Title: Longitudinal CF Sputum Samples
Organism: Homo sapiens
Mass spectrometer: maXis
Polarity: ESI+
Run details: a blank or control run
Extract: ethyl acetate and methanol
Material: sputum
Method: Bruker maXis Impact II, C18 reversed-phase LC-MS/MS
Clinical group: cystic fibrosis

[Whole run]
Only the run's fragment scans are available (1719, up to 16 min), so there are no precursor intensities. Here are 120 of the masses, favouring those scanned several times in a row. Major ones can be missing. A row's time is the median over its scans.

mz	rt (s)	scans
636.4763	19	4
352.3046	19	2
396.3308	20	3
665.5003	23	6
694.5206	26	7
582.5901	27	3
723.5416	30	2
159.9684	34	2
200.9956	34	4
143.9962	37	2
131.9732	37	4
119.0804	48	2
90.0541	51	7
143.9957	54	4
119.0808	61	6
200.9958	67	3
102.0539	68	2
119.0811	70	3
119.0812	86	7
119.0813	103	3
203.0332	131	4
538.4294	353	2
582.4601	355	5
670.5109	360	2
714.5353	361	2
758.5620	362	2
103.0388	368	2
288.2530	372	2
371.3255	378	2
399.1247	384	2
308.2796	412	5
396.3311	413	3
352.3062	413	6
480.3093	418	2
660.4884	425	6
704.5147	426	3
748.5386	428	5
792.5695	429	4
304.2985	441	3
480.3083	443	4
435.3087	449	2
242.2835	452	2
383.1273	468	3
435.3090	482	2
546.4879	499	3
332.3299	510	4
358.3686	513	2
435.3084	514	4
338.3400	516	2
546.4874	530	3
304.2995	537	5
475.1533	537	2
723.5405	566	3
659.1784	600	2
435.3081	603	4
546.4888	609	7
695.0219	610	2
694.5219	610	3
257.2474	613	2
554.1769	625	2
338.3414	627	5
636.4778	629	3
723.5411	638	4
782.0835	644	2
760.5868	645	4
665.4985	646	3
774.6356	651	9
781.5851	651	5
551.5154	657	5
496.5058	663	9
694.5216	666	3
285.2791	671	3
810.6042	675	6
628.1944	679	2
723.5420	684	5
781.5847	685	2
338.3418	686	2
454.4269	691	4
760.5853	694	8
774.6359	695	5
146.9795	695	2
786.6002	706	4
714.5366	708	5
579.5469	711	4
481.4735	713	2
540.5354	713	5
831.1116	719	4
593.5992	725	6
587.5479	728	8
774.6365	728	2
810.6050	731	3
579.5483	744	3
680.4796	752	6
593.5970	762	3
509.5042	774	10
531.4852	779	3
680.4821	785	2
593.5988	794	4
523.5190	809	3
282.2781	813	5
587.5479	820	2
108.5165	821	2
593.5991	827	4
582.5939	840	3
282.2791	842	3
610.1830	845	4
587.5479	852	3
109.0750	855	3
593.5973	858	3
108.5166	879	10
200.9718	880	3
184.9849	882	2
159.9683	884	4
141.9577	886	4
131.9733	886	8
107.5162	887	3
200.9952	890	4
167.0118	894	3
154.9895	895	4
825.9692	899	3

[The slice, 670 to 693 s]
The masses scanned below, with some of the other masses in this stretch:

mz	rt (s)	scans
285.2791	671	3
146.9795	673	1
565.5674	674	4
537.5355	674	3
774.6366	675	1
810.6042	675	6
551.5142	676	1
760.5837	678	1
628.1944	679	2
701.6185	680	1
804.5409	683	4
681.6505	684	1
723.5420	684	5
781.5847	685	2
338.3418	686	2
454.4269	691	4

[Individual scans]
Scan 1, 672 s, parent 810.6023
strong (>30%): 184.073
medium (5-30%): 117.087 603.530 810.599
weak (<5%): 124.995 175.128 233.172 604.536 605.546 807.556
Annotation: Level 3: PC 38:4 | C46H84NO8P | [M+H]+.
Peak assignments: 184.073 C5H15NO4P+ | 604.536 C35H75NO4P+ | 810.599 precursor

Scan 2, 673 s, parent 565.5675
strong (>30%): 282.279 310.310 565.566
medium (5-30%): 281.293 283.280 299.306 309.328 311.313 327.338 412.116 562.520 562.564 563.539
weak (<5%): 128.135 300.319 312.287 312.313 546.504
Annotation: [M+H]+ of C36H72N2O2; a weak lead is N-[2-(hexadecanoylamino)ethyl]octadecanamide, CCCCCCCCCCCCCCCCCC(=O)NCCNC(=O)CCCCCCCCCCCCCCC or something close to it. (p = 0.52).
Candidates for C36H72N2O2 [M+H]+, with the chance of each: 41% N-[2-(hexadecanoylamino)ethyl]octadecanamide, CCCCCCCCCCCCCCCCCC(=O)NCCNC(=O)CCCCCCCCCCCCCCC | 59% not listed
Peak assignments: 281.293 C18H37N2+ | 282.279 C18H36NO+ | 299.306 C18H39N2O+ | 309.328 C20H41N2+ | 310.310 C20H40NO+ | 312.287 C19H38NO2+ | 327.338 C20H43N2O+ | 565.566 precursor

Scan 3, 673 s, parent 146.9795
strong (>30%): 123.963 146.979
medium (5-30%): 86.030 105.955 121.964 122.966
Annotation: Likely inorganic or metal-containing ion. (p = 0.80)

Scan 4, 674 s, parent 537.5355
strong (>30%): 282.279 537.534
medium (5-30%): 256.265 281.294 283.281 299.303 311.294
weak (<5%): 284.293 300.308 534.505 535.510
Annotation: [M+H]+ of C34H68N2O2; a weak lead is N-[2-(hexadecanoylamino)ethyl]hexadecanamide, CCCCCCCCCCCCCCCC(=O)NCCNC(=O)CCCCCCCCCCCCCCC or something close to it. (p = 0.50). Class: Fatty Acyls.
Candidates for C34H68N2O2 [M+H]+, with the chance of each: 39% N-[2-(hexadecanoylamino)ethyl]hexadecanamide, CCCCCCCCCCCCCCCC(=O)NCCNC(=O)CCCCCCCCCCCCCCC | 61% not listed
Peak assignments: 256.265 C16H34NO+ | 281.294 C18H37N2+ | 282.279 C18H36NO+ | 284.293 C18H38NO+ | 299.303 C18H39N2O+ | 311.294 C20H39O2+ | 537.534 precursor

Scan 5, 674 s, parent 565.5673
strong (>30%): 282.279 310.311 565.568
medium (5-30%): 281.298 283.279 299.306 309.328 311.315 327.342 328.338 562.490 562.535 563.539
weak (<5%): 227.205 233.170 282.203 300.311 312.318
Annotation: Ion formula probably C36H73N2O2+. This spectrum alone may not be enough to confirm it. (p = 0.68).
Candidates for C36H72N2O2 [M+H]+, with the chance of each: 10% N-[2-(hexadecanoylamino)ethyl]octadecanamide, CCCCCCCCCCCCCCCCCC(=O)NCCNC(=O)CCCCCCCCCCCCCCC | 4% CCCCCCCCCCCCCCCC(=O)NCCN(CC)C(=O)CCCCCCCCCCCCCCC (in silico) | 86% not listed
Peak assignments: 282.279 C18H36NO+ | 299.306 C18H39N2O+ | 309.328 C20H41N2+ | 310.311 C20H40NO+ | 565.568 precursor

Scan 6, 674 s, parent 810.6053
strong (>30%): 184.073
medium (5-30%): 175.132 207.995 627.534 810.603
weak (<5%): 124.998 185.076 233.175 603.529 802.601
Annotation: Likely formula C46H84NO8P ([M+H]+, ion C46H85NO8P+). (p = 0.74). Class: Glycerophospholipids.
Peak assignments: 175.132 C9H19O3+ | 184.073 C5H15NO4P+ | 233.175 C12H25O4+ | 627.534 C41H71O4+ | 810.603 precursor

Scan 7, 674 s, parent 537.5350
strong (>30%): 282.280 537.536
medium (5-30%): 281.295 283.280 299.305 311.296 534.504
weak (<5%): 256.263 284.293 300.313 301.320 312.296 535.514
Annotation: [M+H]+ of C34H68N2O2; a weak lead is N-[2-(hexadecanoylamino)ethyl]hexadecanamide, CCCCCCCCCCCCCCCC(=O)NCCNC(=O)CCCCCCCCCCCCCCC or something close to it. (p = 0.50).
Candidates for C34H68N2O2 [M+H]+, with the chance of each: 39% N-[2-(hexadecanoylamino)ethyl]hexadecanamide, CCCCCCCCCCCCCCCC(=O)NCCNC(=O)CCCCCCCCCCCCCCC | 61% not listed
Peak assignments: 256.263 C16H34NO+ | 281.295 C18H37N2+ | 282.280 C18H36NO+ | 299.305 C18H39N2O+ | 311.296 C20H39O2+ | 537.536 precursor

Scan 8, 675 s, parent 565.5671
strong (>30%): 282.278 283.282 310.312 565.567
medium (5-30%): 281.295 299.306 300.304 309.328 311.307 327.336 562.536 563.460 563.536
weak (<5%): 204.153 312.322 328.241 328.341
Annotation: [M+H]+ of C36H72N2O2; a weak lead is N-[2-(hexadecanoylamino)ethyl]octadecanamide, CCCCCCCCCCCCCCCCCC(=O)NCCNC(=O)CCCCCCCCCCCCCCC or something close to it. (p = 0.52).
Candidates for C36H72N2O2 [M+H]+, with the chance of each: 42% N-[2-(hexadecanoylamino)ethyl]octadecanamide, CCCCCCCCCCCCCCCCCC(=O)NCCNC(=O)CCCCCCCCCCCCCCC | 58% not listed
Peak assignments: 281.295 C18H37N2+ | 282.278 C18H36NO+ | 299.306 C18H39N2O+ | 309.328 C20H41N2+ | 310.312 C20H40NO+ | 311.307 C19H39N2O+ | 312.322 C20H42NO+ | 327.336 C20H43N2O+ | 565.567 precursor

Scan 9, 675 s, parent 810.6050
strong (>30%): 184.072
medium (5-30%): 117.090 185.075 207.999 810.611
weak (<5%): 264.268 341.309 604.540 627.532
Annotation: Ion formula probably C46H85NO8P+. (p = 0.51).
Peak assignments: 117.090 C6H13O2+ | 184.072 C5H15NO4P+ | 207.999 C5H7NO6P+ | 264.268 C18H34N+ | 627.532 C41H71O4+

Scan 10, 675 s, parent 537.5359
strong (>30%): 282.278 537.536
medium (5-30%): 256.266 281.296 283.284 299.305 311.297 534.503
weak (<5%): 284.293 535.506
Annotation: [M+H]+ of C34H68N2O2; a weak lead is N-[2-(hexadecanoylamino)ethyl]hexadecanamide, CCCCCCCCCCCCCCCC(=O)NCCNC(=O)CCCCCCCCCCCCCCC or something close to it. (p = 0.50). Class: Fatty Acyls.
Candidates for C34H68N2O2 [M+H]+, with the chance of each: 39% N-[2-(hexadecanoylamino)ethyl]hexadecanamide, CCCCCCCCCCCCCCCC(=O)NCCNC(=O)CCCCCCCCCCCCCCC | 61% not listed
Peak assignments: 281.296 C18H37N2+ | 282.278 C18H36NO+ | 284.293 C18H38NO+ | 299.305 C18H39N2O+ | 537.536 precursor

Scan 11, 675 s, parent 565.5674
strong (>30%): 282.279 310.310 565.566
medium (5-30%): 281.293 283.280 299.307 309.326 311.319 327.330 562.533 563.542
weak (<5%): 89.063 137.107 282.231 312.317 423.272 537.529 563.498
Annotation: [M+H]+ of C36H72N2O2; a weak lead is N-[2-(hexadecanoylamino)ethyl]octadecanamide, CCCCCCCCCCCCCCCCCC(=O)NCCNC(=O)CCCCCCCCCCCCCCC or something close to it. (p = 0.52).
Candidates for C36H72N2O2 [M+H]+, with the chance of each: 42% N-[2-(hexadecanoylamino)ethyl]octadecanamide, CCCCCCCCCCCCCCCCCC(=O)NCCNC(=O)CCCCCCCCCCCCCCC | 58% not listed
Peak assignments: 281.293 C18H37N2+ | 282.279 C18H36NO+ | 299.307 C18H39N2O+ | 309.326 C20H41N2+ | 310.310 C20H40NO+ | 565.566 precursor

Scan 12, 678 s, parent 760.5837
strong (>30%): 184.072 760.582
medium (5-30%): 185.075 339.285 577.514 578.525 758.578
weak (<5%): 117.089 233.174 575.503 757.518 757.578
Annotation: PC 34:1, C42H82NO8P, [M+H]+; phosphatidylcholine by its class-specific fragments. Sum composition; the individual chains are not resolved.
Peak assignments: 117.089 C6H13O2+ | 184.072 C5H15NO4P+ | 339.285 C21H39O3+ | 575.503 C37H67O4+ | 760.582 precursor

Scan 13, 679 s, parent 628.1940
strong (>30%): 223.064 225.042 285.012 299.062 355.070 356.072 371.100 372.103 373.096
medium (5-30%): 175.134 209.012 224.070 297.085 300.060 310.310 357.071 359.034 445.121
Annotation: Likely siloxane background ion. (p = 0.95)

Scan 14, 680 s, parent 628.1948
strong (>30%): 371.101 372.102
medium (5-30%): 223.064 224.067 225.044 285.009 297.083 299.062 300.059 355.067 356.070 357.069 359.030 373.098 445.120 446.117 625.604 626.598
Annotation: Likely siloxane background ion. (p = 0.95)

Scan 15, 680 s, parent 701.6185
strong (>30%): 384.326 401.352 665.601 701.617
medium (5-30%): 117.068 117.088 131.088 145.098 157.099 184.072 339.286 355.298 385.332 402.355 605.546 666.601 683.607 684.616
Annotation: Ion formula probably C44H81N2O4+. (p = 0.67).
Candidates for C44H80N2O4 [M+H]+, with the chance of each: 28% CCCCCCC(O)CCCCCCCCCCC(=O)NCc1cccc(CNC(=O)CCCCCCCCCCC(O)CCCCCC)c1 | 17% CCCCCCC(O)CCCCCCCCCCC(=O)NCc1ccc(CNC(=O)CCCCCCCCCCC(O)CCCCCC)cc1 | 3% CCCCCCCC(O)CCCCCCCCCC(=O)NCc1cccc(CNC(=O)CCCCCCCCCC(O)CCCCCCC)c1 | 52% not listed
Peak assignments: 145.098 C6H13N2O2+ | 339.286 C21H39O3+ | 384.326 C26H42NO+ | 385.332 C23H45O4+ | 401.352 C26H45N2O+ | 605.546 C39H73O4+ loss of C5H8N2 | 665.601 C44H77N2O2+ loss of 2 H2O | 683.607 C44H79N2O3+ loss of H2O | 701.617 precursor

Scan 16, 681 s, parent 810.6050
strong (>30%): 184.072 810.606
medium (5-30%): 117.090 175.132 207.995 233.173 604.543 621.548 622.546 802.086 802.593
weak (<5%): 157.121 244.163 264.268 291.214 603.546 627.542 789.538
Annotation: Likely the lipid PC 38:4 (C46H84NO8P, [M+H]+). (p = 0.74).
Peak assignments: 117.090 C6H13O2+ | 175.132 C9H19O3+ | 184.072 C5H15NO4P+ | 233.173 C12H25O4+ | 264.268 C18H34N+ | 291.214 C15H31O5+ | 604.543 C35H75NO4P+ | 810.606 precursor

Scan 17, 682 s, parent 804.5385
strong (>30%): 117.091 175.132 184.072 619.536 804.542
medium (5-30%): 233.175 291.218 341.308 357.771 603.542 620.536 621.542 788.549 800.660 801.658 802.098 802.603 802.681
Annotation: Likely the lipid PS 36:2;O (C42H78NO11P, [M+H]+). (p = 0.74).
Peak assignments: 117.091 C6H13O2+ | 175.132 C9H19O3+ | 184.072 C5H15NO4P+ | 233.175 C12H25O4+ | 620.536 C35H75NO5P+ | 621.542 C39H73O5+ | 804.542 precursor

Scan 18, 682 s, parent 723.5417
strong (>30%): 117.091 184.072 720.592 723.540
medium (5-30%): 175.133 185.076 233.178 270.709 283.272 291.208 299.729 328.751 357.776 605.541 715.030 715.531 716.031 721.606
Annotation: Ion formula probably C41H76N2O6P+. (p = 0.57).
Peak assignments: 117.091 C6H13O2+ | 175.133 C9H19O3+ | 184.072 C5H15NO4P+ | 283.272 C17H35N2O+ | 723.540 precursor

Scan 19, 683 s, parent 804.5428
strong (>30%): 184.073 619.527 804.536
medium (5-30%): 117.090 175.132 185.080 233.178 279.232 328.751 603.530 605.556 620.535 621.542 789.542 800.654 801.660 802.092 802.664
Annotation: Likely the lipid PS 36:2;O (C42H78NO11P, [M+H]+). (p = 0.87).
Peak assignments: 117.090 C6H13O2+ | 175.132 C9H19O3+ | 184.073 C5H15NO4P+ | 185.080 C9H13O4+ | 279.232 C18H31O2+ | 619.527 C39H71O5+ | 620.535 C35H75NO5P+ | 621.542 C39H73O5+

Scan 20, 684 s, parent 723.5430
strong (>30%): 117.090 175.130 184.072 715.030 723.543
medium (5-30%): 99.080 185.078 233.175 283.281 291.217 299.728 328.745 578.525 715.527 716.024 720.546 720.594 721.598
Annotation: A weak lead: SM 36:5;O2, C41H75N2O6P, [M+H]+.

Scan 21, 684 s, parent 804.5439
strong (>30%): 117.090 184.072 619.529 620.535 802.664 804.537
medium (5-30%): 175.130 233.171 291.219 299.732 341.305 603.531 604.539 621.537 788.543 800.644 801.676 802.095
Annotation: Likely the lipid PS 36:2;O (C42H78NO11P, [M+H]+). (p = 0.85).
Peak assignments: 117.090 C6H13O2+ | 184.072 C5H15NO4P+ | 341.305 C21H41O3+ | 603.531 C39H71O4+ | 604.539 C35H75NO4P+ | 619.529 C39H71O5+ | 620.535 C35H75NO5P+ | 804.537 precursor

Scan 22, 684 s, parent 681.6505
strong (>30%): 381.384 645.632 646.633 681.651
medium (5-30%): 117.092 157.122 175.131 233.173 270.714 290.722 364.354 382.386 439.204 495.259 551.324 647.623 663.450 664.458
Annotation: Mass differences fit 2 H2O to 645.632. By mass alone: 117.092 C6H13O2+. Candidate ion formulas, none certain: C42H85N2O4+ 0.26.

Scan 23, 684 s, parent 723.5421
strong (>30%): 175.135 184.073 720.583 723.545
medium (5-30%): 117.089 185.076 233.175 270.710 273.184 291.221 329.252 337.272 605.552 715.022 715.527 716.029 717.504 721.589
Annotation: A weak lead: SM 36:5;O2, C41H75N2O6P, [M+H]+.

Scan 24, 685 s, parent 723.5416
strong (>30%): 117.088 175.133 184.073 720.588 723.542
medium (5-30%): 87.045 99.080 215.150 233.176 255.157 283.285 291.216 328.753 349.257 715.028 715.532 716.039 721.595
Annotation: A weak lead: SM 36:4;O3, C41H77N2O7P, [M+H-H2O]+.

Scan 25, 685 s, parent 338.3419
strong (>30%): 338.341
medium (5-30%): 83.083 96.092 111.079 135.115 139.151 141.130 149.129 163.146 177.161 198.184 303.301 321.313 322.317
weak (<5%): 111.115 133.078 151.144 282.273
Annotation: A weak lead: FA 22:1 amide, C22H43NO, [M+H]+.

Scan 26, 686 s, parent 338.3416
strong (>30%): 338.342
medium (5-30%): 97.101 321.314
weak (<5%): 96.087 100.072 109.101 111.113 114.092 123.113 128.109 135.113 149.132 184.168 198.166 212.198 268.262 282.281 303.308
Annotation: Likely formula C22H43NO ([M+H]+, ion C22H44NO+).

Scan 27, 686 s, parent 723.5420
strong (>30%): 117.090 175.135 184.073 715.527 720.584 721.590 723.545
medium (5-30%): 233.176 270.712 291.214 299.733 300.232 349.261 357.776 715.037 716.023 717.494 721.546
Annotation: A weak lead: SM 36:5;O2, C41H75N2O6P, [M+H]+. (p = 0.67).
Peak assignments: 117.090 C6H13O2+ | 184.073 C5H15NO4P+ | 300.232 C20H30NO+ | 723.545 precursor

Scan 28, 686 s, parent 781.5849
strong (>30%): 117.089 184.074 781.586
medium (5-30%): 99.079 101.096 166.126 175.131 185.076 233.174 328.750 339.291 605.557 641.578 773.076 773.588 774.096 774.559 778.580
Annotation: A weak lead: SM 39:5;O3, C44H81N2O7P, [M+H]+. (p = 0.57).
Peak assignments: 99.079 C6H11O+ | 101.096 C6H13O+ | 117.089 C6H13O2+ | 233.174 C12H25O4+ | 781.586 precursor

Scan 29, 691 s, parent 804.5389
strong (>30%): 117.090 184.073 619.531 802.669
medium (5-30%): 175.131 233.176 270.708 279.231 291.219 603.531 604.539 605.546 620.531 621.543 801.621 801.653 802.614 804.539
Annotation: Likely the lipid PS 36:2;O (C42H78NO11P, [M+H]+). (p = 0.85).
Peak assignments: 117.090 C6H13O2+ | 175.131 C9H19O3+ | 184.073 C5H15NO4P+ | 279.231 C18H31O2+ | 603.531 C39H71O4+ | 604.539 C35H75NO4P+ | 619.531 C39H71O5+ | 621.543 C39H73O5+ | 804.539 precursor

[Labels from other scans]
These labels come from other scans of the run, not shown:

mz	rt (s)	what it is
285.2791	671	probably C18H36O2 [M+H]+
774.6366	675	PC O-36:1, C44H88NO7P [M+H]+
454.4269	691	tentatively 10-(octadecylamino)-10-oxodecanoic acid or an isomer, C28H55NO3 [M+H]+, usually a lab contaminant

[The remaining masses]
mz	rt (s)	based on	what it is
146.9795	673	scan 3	probably an inorganic or metal-containing ion
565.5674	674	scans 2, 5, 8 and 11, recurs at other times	tentatively N-[2-(hexadecanoylamino)ethyl]octadecanamide or an isomer, C36H72N2O2 [M+H]+, usually a lab contaminant (perhaps background, or a peak's tail)
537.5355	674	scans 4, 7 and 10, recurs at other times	tentatively N-[2-(hexadecanoylamino)ethyl]hexadecanamide or an isomer, C34H68N2O2 [M+H]+, usually a lab contaminant (perhaps background, or a peak's tail)
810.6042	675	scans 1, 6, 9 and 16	PC 38:4, C46H84NO8P [M+H]+
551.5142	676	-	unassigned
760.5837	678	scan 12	PC 34:1, C42H82NO8P [M+H]+
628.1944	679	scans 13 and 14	probably a siloxane background ion
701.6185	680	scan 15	tentatively C44H81N2O4+
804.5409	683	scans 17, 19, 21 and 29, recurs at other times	likely PS 36:2;O, C42H78NO11P [M+H]+ (perhaps background, or a peak's tail)
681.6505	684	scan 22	unassigned
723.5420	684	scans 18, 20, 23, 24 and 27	tentatively SM 36:5;O2, C41H75N2O6P [M+H]+
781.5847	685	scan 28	tentatively SM 39:5;O3, C44H81N2O7P [M+H]+
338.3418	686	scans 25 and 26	tentatively FA 22:1 amide, C22H43NO [M+H]+, usually a lab contaminant